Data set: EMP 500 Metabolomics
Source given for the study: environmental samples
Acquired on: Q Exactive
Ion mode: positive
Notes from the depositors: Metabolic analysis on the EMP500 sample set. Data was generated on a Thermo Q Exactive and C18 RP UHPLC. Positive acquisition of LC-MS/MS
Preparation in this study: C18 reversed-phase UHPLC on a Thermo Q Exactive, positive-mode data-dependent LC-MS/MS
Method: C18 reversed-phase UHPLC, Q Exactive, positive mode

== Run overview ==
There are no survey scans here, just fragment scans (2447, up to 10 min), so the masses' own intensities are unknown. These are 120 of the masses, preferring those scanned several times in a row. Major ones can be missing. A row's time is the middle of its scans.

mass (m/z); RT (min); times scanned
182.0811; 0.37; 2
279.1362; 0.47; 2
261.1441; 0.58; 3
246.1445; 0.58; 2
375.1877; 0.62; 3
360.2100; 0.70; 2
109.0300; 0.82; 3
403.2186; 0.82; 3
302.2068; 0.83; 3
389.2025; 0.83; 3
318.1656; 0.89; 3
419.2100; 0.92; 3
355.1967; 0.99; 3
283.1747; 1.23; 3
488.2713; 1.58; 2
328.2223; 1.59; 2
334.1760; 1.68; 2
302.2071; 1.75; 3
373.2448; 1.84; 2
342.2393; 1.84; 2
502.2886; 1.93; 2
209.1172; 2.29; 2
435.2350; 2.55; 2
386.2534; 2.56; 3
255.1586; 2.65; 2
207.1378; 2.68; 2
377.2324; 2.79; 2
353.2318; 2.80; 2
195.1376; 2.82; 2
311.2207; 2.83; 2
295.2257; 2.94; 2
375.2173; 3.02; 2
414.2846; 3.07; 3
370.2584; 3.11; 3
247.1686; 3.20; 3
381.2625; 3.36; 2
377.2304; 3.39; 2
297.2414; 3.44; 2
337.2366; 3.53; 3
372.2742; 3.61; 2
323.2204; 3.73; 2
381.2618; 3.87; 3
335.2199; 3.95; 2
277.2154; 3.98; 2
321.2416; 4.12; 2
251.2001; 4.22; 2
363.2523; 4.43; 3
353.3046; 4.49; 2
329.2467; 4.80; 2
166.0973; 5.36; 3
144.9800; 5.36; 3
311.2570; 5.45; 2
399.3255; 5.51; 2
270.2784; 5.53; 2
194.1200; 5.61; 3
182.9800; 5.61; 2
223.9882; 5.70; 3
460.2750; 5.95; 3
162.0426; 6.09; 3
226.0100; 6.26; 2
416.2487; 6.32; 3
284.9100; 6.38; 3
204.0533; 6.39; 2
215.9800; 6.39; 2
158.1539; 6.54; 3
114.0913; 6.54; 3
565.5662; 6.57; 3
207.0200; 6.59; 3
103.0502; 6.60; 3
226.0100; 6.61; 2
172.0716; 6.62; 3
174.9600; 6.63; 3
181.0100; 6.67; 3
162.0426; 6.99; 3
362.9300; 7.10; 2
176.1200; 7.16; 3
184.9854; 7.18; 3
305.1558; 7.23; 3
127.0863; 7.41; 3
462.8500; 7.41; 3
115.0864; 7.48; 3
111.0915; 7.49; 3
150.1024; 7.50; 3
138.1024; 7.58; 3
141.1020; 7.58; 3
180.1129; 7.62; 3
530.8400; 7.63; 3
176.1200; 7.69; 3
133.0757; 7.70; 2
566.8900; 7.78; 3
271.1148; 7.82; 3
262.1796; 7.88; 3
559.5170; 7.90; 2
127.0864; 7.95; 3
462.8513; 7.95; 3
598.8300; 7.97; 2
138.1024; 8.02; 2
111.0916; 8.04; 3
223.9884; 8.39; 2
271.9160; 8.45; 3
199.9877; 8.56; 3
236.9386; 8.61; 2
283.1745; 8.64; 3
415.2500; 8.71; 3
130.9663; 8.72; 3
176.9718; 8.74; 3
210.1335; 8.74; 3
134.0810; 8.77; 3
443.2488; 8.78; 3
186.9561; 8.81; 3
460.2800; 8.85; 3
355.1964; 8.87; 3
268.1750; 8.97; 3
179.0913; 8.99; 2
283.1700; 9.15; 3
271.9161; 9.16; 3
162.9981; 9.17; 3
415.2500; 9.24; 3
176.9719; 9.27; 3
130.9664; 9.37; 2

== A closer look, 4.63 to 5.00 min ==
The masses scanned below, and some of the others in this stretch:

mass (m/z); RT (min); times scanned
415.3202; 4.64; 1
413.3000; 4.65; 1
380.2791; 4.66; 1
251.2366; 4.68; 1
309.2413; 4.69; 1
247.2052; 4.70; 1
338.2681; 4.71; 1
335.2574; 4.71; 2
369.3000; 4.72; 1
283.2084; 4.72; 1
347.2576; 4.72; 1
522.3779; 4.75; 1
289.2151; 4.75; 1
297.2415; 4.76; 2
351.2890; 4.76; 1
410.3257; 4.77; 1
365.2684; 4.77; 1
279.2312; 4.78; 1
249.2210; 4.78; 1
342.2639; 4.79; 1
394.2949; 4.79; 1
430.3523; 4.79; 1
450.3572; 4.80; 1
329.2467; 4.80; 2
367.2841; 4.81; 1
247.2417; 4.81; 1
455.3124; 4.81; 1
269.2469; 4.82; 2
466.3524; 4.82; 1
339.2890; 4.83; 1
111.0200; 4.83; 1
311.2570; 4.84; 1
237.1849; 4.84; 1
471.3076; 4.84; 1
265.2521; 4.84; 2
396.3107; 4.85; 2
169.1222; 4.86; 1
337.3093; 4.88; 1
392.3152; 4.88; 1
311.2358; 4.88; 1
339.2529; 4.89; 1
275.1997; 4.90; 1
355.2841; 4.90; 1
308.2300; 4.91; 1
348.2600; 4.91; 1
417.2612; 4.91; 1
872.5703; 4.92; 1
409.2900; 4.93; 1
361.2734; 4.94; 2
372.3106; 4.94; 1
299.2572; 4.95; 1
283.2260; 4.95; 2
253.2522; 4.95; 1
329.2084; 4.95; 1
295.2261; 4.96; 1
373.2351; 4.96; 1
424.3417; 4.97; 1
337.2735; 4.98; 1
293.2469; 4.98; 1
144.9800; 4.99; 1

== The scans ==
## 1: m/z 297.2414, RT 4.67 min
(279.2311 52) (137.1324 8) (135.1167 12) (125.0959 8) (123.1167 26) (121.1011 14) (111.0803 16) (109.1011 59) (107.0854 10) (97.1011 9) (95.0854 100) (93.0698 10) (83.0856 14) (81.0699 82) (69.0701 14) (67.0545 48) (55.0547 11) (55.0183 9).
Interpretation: Ion formula C18H33O3+; adduct and structure open. Confidence 1.00.
Peak formulas, by exact mass:
  279.2311 C18H31O2+
  137.1324 C10H17+
  135.1167 C10H15+
  125.0959 C8H13O+
  123.1167 C9H15+
  111.0803 C7H11O+
  109.1011 C8H13+
  107.0854 C8H11+
  97.1011 C7H13+
  95.0854 C7H11+
  93.0698 C7H9+
  83.0856 C6H11+
  81.0699 C6H9+
  69.0701 C5H9+
  67.0545 C5H7+
  55.0547 C4H7+
  55.0183 C3H3O+

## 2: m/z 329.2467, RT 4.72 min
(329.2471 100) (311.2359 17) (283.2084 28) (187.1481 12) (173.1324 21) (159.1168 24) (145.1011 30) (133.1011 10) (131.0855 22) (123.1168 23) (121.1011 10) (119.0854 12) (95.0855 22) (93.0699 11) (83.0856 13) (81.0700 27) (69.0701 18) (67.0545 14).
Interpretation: Ion formula C22H33O2+; adduct and structure open. Confidence 1.00.
Peak formulas, by exact mass:
  329.2471 precursor
  311.2359 C22H31O+
  187.1481 C14H19+
  173.1324 C13H17+
  159.1168 C12H15+
  145.1011 C11H13+
  133.1011 C10H13+
  131.0855 C10H11+
  123.1168 C9H15+
  119.0854 C9H11+
  95.0855 C7H11+
  93.0699 C7H9+
  83.0856 C6H11+
  81.0700 C6H9+
  69.0701 C5H9+
  67.0545 C5H7+

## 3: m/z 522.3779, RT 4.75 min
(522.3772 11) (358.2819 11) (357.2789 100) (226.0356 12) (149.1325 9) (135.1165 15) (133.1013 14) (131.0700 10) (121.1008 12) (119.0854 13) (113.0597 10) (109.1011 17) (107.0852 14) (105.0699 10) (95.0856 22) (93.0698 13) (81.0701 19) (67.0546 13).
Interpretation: Ion formula probably C30H52NO6+. Confidence 0.84.
Peak formulas, by exact mass:
  522.3772 precursor
  357.2789 C24H37O2+
  226.0356 C9H8NO6+
  149.1325 C11H17+
  135.1165 C10H15+
  133.1013 C10H13+
  131.0700 C6H11O3+
  119.0854 C9H11+
  113.0597 C6H9O2+
  109.1011 C8H13+
  107.0852 C8H11+
  105.0699 C8H9+
  95.0856 C7H11+
  93.0698 C7H9+
  81.0701 C6H9+
  67.0546 C5H7+

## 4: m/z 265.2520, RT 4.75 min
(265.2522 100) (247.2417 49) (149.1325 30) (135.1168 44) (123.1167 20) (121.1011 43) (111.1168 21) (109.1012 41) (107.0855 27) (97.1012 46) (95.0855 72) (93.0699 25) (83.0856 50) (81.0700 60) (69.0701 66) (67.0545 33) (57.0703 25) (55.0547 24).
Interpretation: Ion formula C18H33O+; adduct and structure open. Confidence 1.00. Likely class: Fatty Acyls.
Peak formulas, by exact mass:
  265.2522 precursor
  247.2417 C18H31+
  149.1325 C11H17+
  135.1168 C10H15+
  123.1167 C9H15+
  111.1168 C8H15+
  109.1012 C8H13+
  107.0855 C8H11+
  97.1012 C7H13+
  95.0855 C7H11+
  93.0699 C7H9+
  83.0856 C6H11+
  81.0700 C6H9+
  69.0701 C5H9+
  67.0545 C5H7+
  57.0703 C4H9+
  55.0547 C4H7+

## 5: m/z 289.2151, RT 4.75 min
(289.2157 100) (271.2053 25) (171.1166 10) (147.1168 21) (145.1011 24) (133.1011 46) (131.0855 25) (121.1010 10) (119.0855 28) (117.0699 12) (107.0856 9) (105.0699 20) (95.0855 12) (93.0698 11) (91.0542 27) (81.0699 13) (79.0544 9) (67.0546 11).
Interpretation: Ion formula C19H29O2+; adduct and structure open. Confidence 1.00.
Peak formulas, by exact mass:
  289.2157 precursor
  271.2053 C19H27O+
  171.1166 C13H15+
  147.1168 C11H15+
  145.1011 C11H13+
  133.1011 C10H13+
  131.0855 C10H11+
  119.0855 C9H11+
  117.0699 C9H9+
  107.0856 C8H11+
  105.0699 C8H9+
  95.0855 C7H11+
  93.0698 C7H9+
  91.0542 C7H7+
  81.0699 C6H9+
  79.0544 C6H7+
  67.0546 C5H7+

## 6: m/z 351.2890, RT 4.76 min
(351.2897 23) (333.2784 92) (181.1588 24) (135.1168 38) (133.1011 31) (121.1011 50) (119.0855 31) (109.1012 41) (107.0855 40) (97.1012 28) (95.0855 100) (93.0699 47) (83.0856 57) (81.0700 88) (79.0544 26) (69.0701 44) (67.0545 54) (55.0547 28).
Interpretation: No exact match. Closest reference: FA 18:2;O ([M+H]+ 297.2424), shifted by +54.0470 (+C4H6). That gives C22H38O3 ([M+H]+). The scaffold is a hypothesis.
Peak formulas, by exact mass:
  351.2897 precursor
  333.2784 C22H37O2+
  135.1168 C10H15+
  133.1011 C10H13+
  119.0855 C9H11+
  109.1012 C8H13+
  107.0855 C8H11+
  97.1012 C7H13+
  95.0855 C7H11+
  93.0699 C7H9+
  83.0856 C6H11+
  81.0700 C6H9+
  79.0544 C6H7+
  69.0701 C5H9+
  67.0545 C5H7+
  55.0547 C4H7+

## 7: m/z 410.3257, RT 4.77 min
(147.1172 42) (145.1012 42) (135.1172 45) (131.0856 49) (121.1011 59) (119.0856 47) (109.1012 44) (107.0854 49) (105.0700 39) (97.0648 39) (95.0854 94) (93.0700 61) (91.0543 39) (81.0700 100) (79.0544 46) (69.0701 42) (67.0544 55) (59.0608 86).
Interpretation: Ion formula C24H44NO4+; adduct and structure open. Confidence 1.00.
Peak formulas, by exact mass:
  147.1172 C11H15+
  145.1012 C11H13+
  135.1172 C10H15+
  131.0856 C10H11+
  119.0856 C9H11+
  109.1012 C8H13+
  107.0854 C8H11+
  105.0700 C8H9+
  97.0648 C6H9O+
  95.0854 C7H11+
  93.0700 C7H9+
  91.0543 C7H7+
  81.0700 C6H9+
  79.0544 C6H7+
  69.0701 C5H9+
  67.0544 C5H7+

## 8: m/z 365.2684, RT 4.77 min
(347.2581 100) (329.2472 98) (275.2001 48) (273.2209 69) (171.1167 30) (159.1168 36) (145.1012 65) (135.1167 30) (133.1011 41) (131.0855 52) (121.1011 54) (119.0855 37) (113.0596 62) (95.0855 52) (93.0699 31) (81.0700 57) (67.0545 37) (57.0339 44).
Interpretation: Ion formula C22H37O4+; adduct and structure open. Confidence 1.00.
Peak formulas, by exact mass:
  347.2581 C22H35O3+
  329.2472 C22H33O2+
  275.2001 C18H27O2+
  273.2209 C19H29O+
  171.1167 C13H15+
  159.1168 C12H15+
  145.1012 C11H13+
  135.1167 C10H15+
  133.1011 C10H13+
  131.0855 C10H11+
  119.0855 C9H11+
  113.0596 C6H9O2+
  95.0855 C7H11+
  93.0699 C7H9+
  81.0700 C6H9+
  67.0545 C5H7+
  57.0339 C3H5O+

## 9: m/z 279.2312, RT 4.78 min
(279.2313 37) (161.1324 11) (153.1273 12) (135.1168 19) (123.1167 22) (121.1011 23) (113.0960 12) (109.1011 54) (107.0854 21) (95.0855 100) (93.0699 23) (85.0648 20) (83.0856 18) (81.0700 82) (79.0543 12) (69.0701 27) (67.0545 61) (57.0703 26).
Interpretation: Ion formula C18H31O2+; adduct and structure open. Confidence 1.00. Likely class: Fatty Acyls.
Peak formulas, by exact mass:
  279.2313 precursor
  161.1324 C12H17+
  153.1273 C10H17O+
  135.1168 C10H15+
  123.1167 C9H15+
  113.0960 C7H13O+
  109.1011 C8H13+
  107.0854 C8H11+
  95.0855 C7H11+
  93.0699 C7H9+
  85.0648 C5H9O+
  83.0856 C6H11+
  81.0700 C6H9+
  79.0543 C6H7+
  69.0701 C5H9+
  67.0545 C5H7+
  57.0703 C4H9+

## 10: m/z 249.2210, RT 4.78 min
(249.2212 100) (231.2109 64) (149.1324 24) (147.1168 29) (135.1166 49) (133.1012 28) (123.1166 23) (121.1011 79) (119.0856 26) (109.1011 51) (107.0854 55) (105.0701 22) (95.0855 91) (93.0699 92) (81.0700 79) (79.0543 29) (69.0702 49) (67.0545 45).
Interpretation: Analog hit: FA 16:1 | [M+H-H2O]+ | delta +12.0000 | +C. That gives C17H29O+. The formula is firmer than the structure.
Peak formulas, by exact mass:
  249.2212 precursor
  231.2109 C17H27+
  149.1324 C11H17+
  147.1168 C11H15+
  135.1166 C10H15+
  133.1012 C10H13+
  123.1166 C9H15+
  119.0856 C9H11+
  109.1011 C8H13+
  107.0854 C8H11+
  105.0701 C8H9+
  95.0855 C7H11+
  93.0699 C7H9+
  81.0700 C6H9+
  79.0543 C6H7+
  69.0702 C5H9+
  67.0545 C5H7+

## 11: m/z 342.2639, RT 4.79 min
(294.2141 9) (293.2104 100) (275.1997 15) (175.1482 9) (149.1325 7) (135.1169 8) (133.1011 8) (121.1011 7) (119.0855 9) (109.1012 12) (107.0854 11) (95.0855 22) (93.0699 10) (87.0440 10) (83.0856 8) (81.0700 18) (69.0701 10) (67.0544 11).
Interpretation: C19H36NO4+; most likely C19H32O4 as [M+NH4]+. No structure assigned. Confidence 0.96.
Peak formulas, by exact mass:
  293.2104 C18H29O3+
  275.1997 C18H27O2+
  175.1482 C13H19+
  149.1325 C11H17+
  135.1169 C10H15+
  133.1011 C10H13+
  119.0855 C9H11+
  109.1012 C8H13+
  107.0854 C8H11+
  95.0855 C7H11+
  93.0699 C7H9+
  87.0440 C4H7O2+
  83.0856 C6H11+
  81.0700 C6H9+
  69.0701 C5H9+
  67.0544 C5H7+

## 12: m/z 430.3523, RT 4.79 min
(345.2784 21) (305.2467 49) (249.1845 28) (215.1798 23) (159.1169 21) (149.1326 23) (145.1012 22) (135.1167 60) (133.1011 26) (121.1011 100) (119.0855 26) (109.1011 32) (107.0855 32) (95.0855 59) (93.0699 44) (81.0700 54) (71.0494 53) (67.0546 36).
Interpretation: Ion formula probably C24H48NO5+. This scan alone may not settle the call. Confidence 0.72.
Peak formulas, by exact mass:
  345.2784 C23H37O2+
  215.1798 C16H23+
  159.1169 C12H15+
  149.1326 C11H17+
  145.1012 C11H13+
  135.1167 C10H15+
  133.1011 C10H13+
  119.0855 C9H11+
  109.1011 C8H13+
  107.0855 C8H11+
  95.0855 C7H11+
  93.0699 C7H9+
  81.0700 C6H9+
  71.0494 C4H7O+
  67.0546 C5H7+

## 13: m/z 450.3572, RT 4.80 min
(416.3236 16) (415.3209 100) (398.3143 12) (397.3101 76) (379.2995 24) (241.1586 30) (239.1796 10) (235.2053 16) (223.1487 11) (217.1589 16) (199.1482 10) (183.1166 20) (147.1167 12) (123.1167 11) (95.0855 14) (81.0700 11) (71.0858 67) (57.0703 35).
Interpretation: C27H48NO4+; most likely C27H44O4 as [M+NH4]+. No structure assigned. Confidence 0.99.
Peak formulas, by exact mass:
  415.3209 C27H43O3+
  397.3101 C27H41O2+
  379.2995 C27H39O+
  241.1586 C17H21O+
  239.1796 C18H23+
  235.2053 C16H27O+
  223.1487 C17H19+
  217.1589 C15H21O+
  199.1482 C15H19+
  183.1166 C14H15+
  147.1167 C11H15+
  123.1167 C9H15+
  95.0855 C7H11+
  81.0700 C6H9+
  71.0858 C5H11+
  57.0703 C4H9+
Chance of each structure for C27H44O4 [M+NH4]+:
  Calcitetrol, C=C1C(=CC=C2CCCC3(C)C2CCC3C(C)CCC(O)C(C)(C)O)CC(O)CC1O (19%)
  Thornasterol A, CC(C)CC(=O)CC(C)(O)C1CCC2C3CC(O)C4CC(O)CCC4(C)C3=CCC21C (6%)
  C=C1C(=CC=C2CCCC3(C)C2CCC3(O)C(C)CCCC(C)(C)O)CC(O)CC1O (4%)
  CC(C)CC(=O)CC(C)C1CC(=O)C2C3CC(O)C4CC(O)CCC4(C)C3CCC12C (3%)
  other (68%)

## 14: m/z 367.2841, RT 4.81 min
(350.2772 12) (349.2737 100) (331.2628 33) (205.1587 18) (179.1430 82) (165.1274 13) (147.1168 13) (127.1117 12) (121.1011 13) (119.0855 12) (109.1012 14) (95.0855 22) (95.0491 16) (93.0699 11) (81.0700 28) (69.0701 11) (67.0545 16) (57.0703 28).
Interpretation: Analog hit: FA 18:2;O3 | [M+H-H2O]+ | delta +56.0626 | +C4H8. That gives C22H39O4+. Treat the relationship as a lead only.
Peak formulas, by exact mass:
  349.2737 C22H37O3+
  331.2628 C22H35O2+
  205.1587 C14H21O+
  179.1430 C12H19O+
  165.1274 C11H17O+
  147.1168 C11H15+
  119.0855 C9H11+
  109.1012 C8H13+
  95.0855 C7H11+
  95.0491 C6H7O+
  93.0699 C7H9+
  81.0700 C6H9+
  69.0701 C5H9+
  67.0545 C5H7+

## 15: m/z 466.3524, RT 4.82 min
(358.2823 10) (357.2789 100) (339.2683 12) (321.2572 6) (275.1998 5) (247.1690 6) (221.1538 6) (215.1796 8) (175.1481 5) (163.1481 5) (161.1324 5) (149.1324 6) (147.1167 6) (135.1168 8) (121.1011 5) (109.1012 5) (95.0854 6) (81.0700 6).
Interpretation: C27H48NO5+; most likely C27H44O5 as [M+NH4]+. No structure assigned. Confidence 0.93. Likely class: Steroids and steroid derivatives.
Peak formulas, by exact mass:
  357.2789 C24H37O2+
  339.2683 C24H35O+
  321.2572 C24H33+
  275.1998 C18H27O2+
  247.1690 C16H23O2+
  221.1538 C14H21O2+
  215.1796 C16H23+
  175.1481 C13H19+
  163.1481 C12H19+
  161.1324 C12H17+
  149.1324 C11H17+
  147.1167 C11H15+
  135.1168 C10H15+
  109.1012 C8H13+
  95.0854 C7H11+
  81.0700 C6H9+

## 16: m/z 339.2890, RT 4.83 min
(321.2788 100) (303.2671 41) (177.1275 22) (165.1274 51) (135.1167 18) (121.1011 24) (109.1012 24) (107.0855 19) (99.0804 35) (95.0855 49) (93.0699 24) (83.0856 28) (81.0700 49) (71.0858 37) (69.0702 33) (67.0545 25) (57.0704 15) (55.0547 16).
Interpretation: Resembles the [M+H-H2O]+ spectrum of 8-hydroxy-8-(3-octyloxiran-2-yl)octanoic acid (CCCCCCCCC1OC1C(O)CCCCCCC(=O)O, m/z 297.2424); the precursor differs by +C3H6. Ion formula C21H39O3+. Probably C3H6 more (longer chain); the site is not known. The link is tentative.
Peak formulas, by exact mass:
  321.2788 C21H37O2+
  303.2671 C21H35O+
  165.1274 C11H17O+
  135.1167 C10H15+
  109.1012 C8H13+
  107.0855 C8H11+
  95.0855 C7H11+
  93.0699 C7H9+
  83.0856 C6H11+
  81.0700 C6H9+
  71.0858 C5H11+
  69.0702 C5H9+
  67.0545 C5H7+
  57.0704 C4H9+
  55.0547 C4H7+

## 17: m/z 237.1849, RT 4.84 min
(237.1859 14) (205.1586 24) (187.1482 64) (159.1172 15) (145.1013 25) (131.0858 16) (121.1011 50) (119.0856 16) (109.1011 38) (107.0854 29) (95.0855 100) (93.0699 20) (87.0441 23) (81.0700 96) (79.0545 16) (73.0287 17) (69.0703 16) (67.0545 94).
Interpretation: Ion formula C15H25O2+; adduct and structure open. Confidence 1.00.
Peak formulas, by exact mass:
  237.1859 precursor
  205.1586 C14H21O+
  187.1482 C14H19+
  159.1172 C12H15+
  119.0856 C9H11+
  109.1011 C8H13+
  107.0854 C8H11+
  95.0855 C7H11+
  93.0699 C7H9+
  87.0441 C4H7O2+
  81.0700 C6H9+
  79.0545 C6H7+
  73.0287 C3H5O2+
  69.0703 C5H9+
  67.0545 C5H7+

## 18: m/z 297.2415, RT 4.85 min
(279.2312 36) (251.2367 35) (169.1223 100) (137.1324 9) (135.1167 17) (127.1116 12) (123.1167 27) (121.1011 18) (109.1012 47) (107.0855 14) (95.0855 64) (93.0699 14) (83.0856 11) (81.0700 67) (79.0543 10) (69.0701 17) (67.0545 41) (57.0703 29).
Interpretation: Ion formula C18H33O3+; adduct and structure open. Confidence 1.00.
Peak formulas, by exact mass:
  279.2312 C18H31O2+
  251.2367 C17H31O+
  169.1223 C10H17O2+
  137.1324 C10H17+
  135.1167 C10H15+
  127.1116 C8H15O+
  123.1167 C9H15+
  109.1012 C8H13+
  107.0855 C8H11+
  95.0855 C7H11+
  93.0699 C7H9+
  83.0856 C6H11+
  81.0700 C6H9+
  79.0543 C6H7+
  69.0701 C5H9+
  67.0545 C5H7+
  57.0703 C4H9+

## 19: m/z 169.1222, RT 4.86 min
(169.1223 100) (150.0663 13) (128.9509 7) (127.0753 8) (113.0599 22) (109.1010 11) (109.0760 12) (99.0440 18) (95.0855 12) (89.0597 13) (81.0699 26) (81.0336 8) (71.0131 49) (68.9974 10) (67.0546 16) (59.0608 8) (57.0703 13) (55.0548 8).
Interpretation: Ion formula C10H17O2+; adduct and structure open. Confidence 1.00.
Peak formulas, by exact mass:
  169.1223 precursor
  127.0753 C7H11O2+
  113.0599 C6H9O2+
  109.1010 C8H13+
  99.0440 C5H7O2+
  95.0855 C7H11+
  81.0699 C6H9+
  81.0336 C5H5O+
  71.0131 C3H3O2+
  68.9974 C3HO2+
  67.0546 C5H7+
  57.0703 C4H9+
  55.0548 C4H7+

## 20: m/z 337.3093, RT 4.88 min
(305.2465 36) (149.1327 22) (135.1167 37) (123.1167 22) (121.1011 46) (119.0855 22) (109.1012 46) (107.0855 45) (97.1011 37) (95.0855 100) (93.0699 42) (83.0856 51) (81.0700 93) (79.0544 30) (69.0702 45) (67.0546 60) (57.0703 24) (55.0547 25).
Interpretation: Ion formula C22H41O2+; adduct and structure open. Confidence 1.00.
Peak formulas, by exact mass:
  149.1327 C11H17+
  135.1167 C10H15+
  123.1167 C9H15+
  119.0855 C9H11+
  109.1012 C8H13+
  107.0855 C8H11+
  97.1011 C7H13+
  95.0855 C7H11+
  93.0699 C7H9+
  83.0856 C6H11+
  81.0700 C6H9+
  79.0544 C6H7+
  69.0702 C5H9+
  67.0546 C5H7+
  57.0703 C4H9+
  55.0547 C4H7+

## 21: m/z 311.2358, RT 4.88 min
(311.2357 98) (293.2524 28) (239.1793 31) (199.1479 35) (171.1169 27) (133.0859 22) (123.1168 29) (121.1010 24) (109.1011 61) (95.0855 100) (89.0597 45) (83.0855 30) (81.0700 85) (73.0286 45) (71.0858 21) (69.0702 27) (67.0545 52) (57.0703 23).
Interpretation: Ion formula C22H31O+; adduct and structure open. Another ion of the same compound would help confirm this. Confidence 0.94.
Peak formulas, by exact mass:
  311.2357 precursor
  239.1793 C18H23+
  199.1479 C15H19+
  171.1169 C13H15+
  123.1168 C9H15+
  109.1011 C8H13+
  95.0855 C7H11+
  83.0855 C6H11+
  81.0700 C6H9+
  71.0858 C5H11+
  69.0702 C5H9+
  67.0545 C5H7+
  57.0703 C4H9+

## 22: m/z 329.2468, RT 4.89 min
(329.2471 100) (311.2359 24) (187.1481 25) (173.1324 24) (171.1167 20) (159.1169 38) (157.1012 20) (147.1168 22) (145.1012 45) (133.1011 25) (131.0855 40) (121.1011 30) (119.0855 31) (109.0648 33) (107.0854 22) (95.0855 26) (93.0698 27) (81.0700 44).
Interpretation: Ion formula C22H33O2+; adduct and structure open. Confidence 1.00.
Peak formulas, by exact mass:
  329.2471 precursor
  311.2359 C22H31O+
  187.1481 C14H19+
  173.1324 C13H17+
  171.1167 C13H15+
  159.1169 C12H15+
  157.1012 C12H13+
  147.1168 C11H15+
  145.1012 C11H13+
  133.1011 C10H13+
  131.0855 C10H11+
  119.0855 C9H11+
  109.0648 C7H9O+
  107.0854 C8H11+
  95.0855 C7H11+
  93.0698 C7H9+
  81.0700 C6H9+

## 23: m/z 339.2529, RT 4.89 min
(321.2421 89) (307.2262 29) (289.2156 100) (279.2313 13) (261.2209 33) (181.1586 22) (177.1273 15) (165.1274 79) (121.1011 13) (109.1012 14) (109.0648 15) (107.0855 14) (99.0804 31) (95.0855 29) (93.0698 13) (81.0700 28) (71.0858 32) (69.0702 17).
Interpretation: C20H35O4+; most likely C20H34O4 as [M+H]+. No structure assigned. Confidence 0.98.
Peak formulas, by exact mass:
  321.2421 C20H33O3+
  307.2262 C19H31O3+
  289.2156 C19H29O2+
  279.2313 C18H31O2+
  261.2209 C18H29O+
  181.1586 C12H21O+
  177.1273 C12H17O+
  165.1274 C11H17O+
  109.1012 C8H13+
  109.0648 C7H9O+
  107.0855 C8H11+
  99.0804 C6H11O+
  95.0855 C7H11+
  93.0698 C7H9+
  81.0700 C6H9+
  71.0858 C5H11+
  69.0702 C5H9+

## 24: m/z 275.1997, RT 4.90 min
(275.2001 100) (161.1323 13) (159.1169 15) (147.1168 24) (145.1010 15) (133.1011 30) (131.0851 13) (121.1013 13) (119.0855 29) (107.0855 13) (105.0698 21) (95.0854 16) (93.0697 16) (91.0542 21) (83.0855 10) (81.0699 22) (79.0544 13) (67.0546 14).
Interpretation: Ion formula C18H27O2+; adduct and structure open. Confidence 1.00.
Peak formulas, by exact mass:
  275.2001 precursor
  161.1323 C12H17+
  159.1169 C12H15+
  147.1168 C11H15+
  145.1010 C11H13+
  133.1011 C10H13+
  131.0851 C10H11+
  119.0855 C9H11+
  107.0855 C8H11+
  105.0698 C8H9+
  95.0854 C7H11+
  93.0697 C7H9+
  91.0542 C7H7+
  83.0855 C6H11+
  81.0699 C6H9+
  79.0544 C6H7+
  67.0546 C5H7+

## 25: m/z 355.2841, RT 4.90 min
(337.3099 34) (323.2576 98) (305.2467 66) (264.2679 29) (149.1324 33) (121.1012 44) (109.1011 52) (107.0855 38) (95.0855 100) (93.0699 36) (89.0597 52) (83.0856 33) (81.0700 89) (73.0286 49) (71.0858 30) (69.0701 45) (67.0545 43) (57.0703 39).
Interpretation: Ion formula C21H39O4+; adduct and structure open. Confidence 1.00.
Peak formulas, by exact mass:
  323.2576 C20H35O3+
  305.2467 C20H33O2+
  149.1324 C11H17+
  109.1011 C8H13+
  107.0855 C8H11+
  95.0855 C7H11+
  93.0699 C7H9+
  83.0856 C6H11+
  81.0700 C6H9+
  73.0286 C3H5O2+
  71.0858 C5H11+
  69.0701 C5H9+
  67.0545 C5H7+
  57.0703 C4H9+

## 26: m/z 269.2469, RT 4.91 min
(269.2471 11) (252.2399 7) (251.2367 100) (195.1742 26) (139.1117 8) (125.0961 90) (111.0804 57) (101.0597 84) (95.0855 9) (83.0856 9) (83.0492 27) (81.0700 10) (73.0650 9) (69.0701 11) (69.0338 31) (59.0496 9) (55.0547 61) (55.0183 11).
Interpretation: Ion formula C17H33O2+; adduct and structure open. Confidence 0.98.
Peak formulas, by exact mass:
  269.2471 precursor
  251.2367 C17H31O+
  195.1742 C13H23O+
  139.1117 C9H15O+
  125.0961 C8H13O+
  111.0804 C7H11O+
  101.0597 C5H9O2+
  95.0855 C7H11+
  83.0856 C6H11+
  83.0492 C5H7O+
  81.0700 C6H9+
  73.0650 C4H9O+
  69.0701 C5H9+
  69.0338 C4H5O+
  59.0496 C3H7O+
  55.0547 C4H7+
  55.0183 C3H3O+

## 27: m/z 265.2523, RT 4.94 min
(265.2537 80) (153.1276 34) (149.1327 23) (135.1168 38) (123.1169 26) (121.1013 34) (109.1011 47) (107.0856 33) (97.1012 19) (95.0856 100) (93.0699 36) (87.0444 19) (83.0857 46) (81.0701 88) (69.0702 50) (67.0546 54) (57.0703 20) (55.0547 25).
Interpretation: Ion formula C18H33O+; adduct and structure open. Confidence 1.00. Likely class: Fatty Acyls.
Peak formulas, by exact mass:
  265.2537 precursor
  153.1276 C10H17O+
  149.1327 C11H17+
  135.1168 C10H15+
  123.1169 C9H15+
  109.1011 C8H13+
  107.0856 C8H11+
  97.1012 C7H13+
  95.0856 C7H11+
  93.0699 C7H9+
  83.0857 C6H11+
  81.0701 C6H9+
  69.0702 C5H9+
  67.0546 C5H7+
  57.0703 C4H9+
  55.0547 C4H7+

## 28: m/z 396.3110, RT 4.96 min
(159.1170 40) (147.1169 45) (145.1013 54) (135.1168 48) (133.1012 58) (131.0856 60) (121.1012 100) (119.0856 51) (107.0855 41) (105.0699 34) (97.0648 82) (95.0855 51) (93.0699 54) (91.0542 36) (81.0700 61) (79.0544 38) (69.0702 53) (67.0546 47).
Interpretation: C23H42NO4+; most likely C23H38O4 as [M+NH4]+. No structure assigned. Confidence 0.92.
Peak formulas, by exact mass:
  159.1170 C12H15+
  147.1169 C11H15+
  145.1013 C11H13+
  135.1168 C10H15+
  133.1012 C10H13+
  131.0856 C10H11+
  119.0856 C9H11+
  107.0855 C8H11+
  105.0699 C8H9+
  97.0648 C6H9O+
  95.0855 C7H11+
  93.0699 C7H9+
  91.0542 C7H7+
  81.0700 C6H9+
  79.0544 C6H7+
  69.0702 C5H9+
  67.0546 C5H7+
Chance of each structure for C23H38O4 [M+NH4]+:
  Meteneprost, C=C1CC(O)C(C=CC(O)C(C)(C)CCCC)C1CC=CCCCC(=O)O (11%)
  other (89%)

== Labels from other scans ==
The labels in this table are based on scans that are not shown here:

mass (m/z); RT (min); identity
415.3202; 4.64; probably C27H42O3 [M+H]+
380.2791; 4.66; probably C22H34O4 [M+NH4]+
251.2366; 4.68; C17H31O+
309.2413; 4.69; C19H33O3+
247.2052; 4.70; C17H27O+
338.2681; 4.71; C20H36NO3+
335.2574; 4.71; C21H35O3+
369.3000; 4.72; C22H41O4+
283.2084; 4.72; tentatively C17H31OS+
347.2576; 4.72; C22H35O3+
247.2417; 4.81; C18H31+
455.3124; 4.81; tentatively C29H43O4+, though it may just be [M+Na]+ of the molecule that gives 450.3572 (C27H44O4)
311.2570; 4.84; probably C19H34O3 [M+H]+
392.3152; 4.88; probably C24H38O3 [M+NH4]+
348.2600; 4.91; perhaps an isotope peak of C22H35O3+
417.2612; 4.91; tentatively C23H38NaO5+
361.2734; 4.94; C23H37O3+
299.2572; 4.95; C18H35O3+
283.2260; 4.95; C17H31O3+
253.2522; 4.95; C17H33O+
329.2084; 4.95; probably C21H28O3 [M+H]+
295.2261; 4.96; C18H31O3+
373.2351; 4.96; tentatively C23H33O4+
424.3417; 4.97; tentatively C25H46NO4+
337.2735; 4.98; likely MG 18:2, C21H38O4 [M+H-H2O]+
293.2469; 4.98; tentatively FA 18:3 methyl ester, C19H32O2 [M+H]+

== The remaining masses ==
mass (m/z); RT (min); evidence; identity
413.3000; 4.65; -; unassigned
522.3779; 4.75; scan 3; tentatively C30H52NO6+
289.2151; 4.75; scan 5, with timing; probably [M+H-2H2O]+ of the molecule that gives 342.2639 (C19H32O4)
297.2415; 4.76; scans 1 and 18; C18H33O3+
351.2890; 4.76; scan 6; probably C22H38O3 [M+H]+
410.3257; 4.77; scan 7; C24H44NO4+
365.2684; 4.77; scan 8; C22H37O4+
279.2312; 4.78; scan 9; C18H31O2+
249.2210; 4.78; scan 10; C17H29O+
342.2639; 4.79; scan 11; probably C19H32O4 [M+NH4]+
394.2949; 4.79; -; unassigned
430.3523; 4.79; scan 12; tentatively C24H48NO5+
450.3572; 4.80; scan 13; probably C27H44O4 [M+NH4]+
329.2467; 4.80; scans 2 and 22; C22H33O2+
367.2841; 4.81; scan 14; C22H39O4+
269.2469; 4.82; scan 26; C17H33O2+
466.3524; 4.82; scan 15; probably C27H44O5 [M+NH4]+
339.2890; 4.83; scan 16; C21H39O3+
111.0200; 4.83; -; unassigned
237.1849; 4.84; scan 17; C15H25O2+
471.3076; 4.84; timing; probably [M+Na]+ of the molecule that gives 466.3524 (C27H44O5)
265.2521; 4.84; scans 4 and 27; C18H33O+
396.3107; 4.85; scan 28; probably C23H38O4 [M+NH4]+
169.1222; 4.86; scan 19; C10H17O2+
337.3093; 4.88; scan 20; C22H41O2+
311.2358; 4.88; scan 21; probably C22H31O+
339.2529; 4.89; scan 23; probably C20H34O4 [M+H]+
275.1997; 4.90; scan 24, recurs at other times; C18H27O2+ (perhaps background, or a peak's tail)
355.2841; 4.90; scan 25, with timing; probably [M+H]+ of the molecule that gives 337.2735 (likely MG 18:2)
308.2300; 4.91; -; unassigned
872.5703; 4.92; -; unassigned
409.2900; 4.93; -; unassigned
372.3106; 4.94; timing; probably [M+NH4]+ of the molecule that gives 337.2735 (likely MG 18:2)
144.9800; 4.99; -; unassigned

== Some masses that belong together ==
- At 4.79 min, 2 masses probably come from one molecule, C19H32O4: 342.2639 [M+NH4]+ and 289.2151 [M+H-2H2O]+.
- At 4.82 min, 2 masses probably come from one molecule, C27H44O5: 466.3524 [M+NH4]+ and 471.3076 [M+Na]+.
- At 4.98 min, 3 masses probably come from one molecule, likely MG 18:2 (C21H38O4): 337.2735 [M+H-H2O]+, 355.2841 [M+H]+ and 372.3106 [M+NH4]+.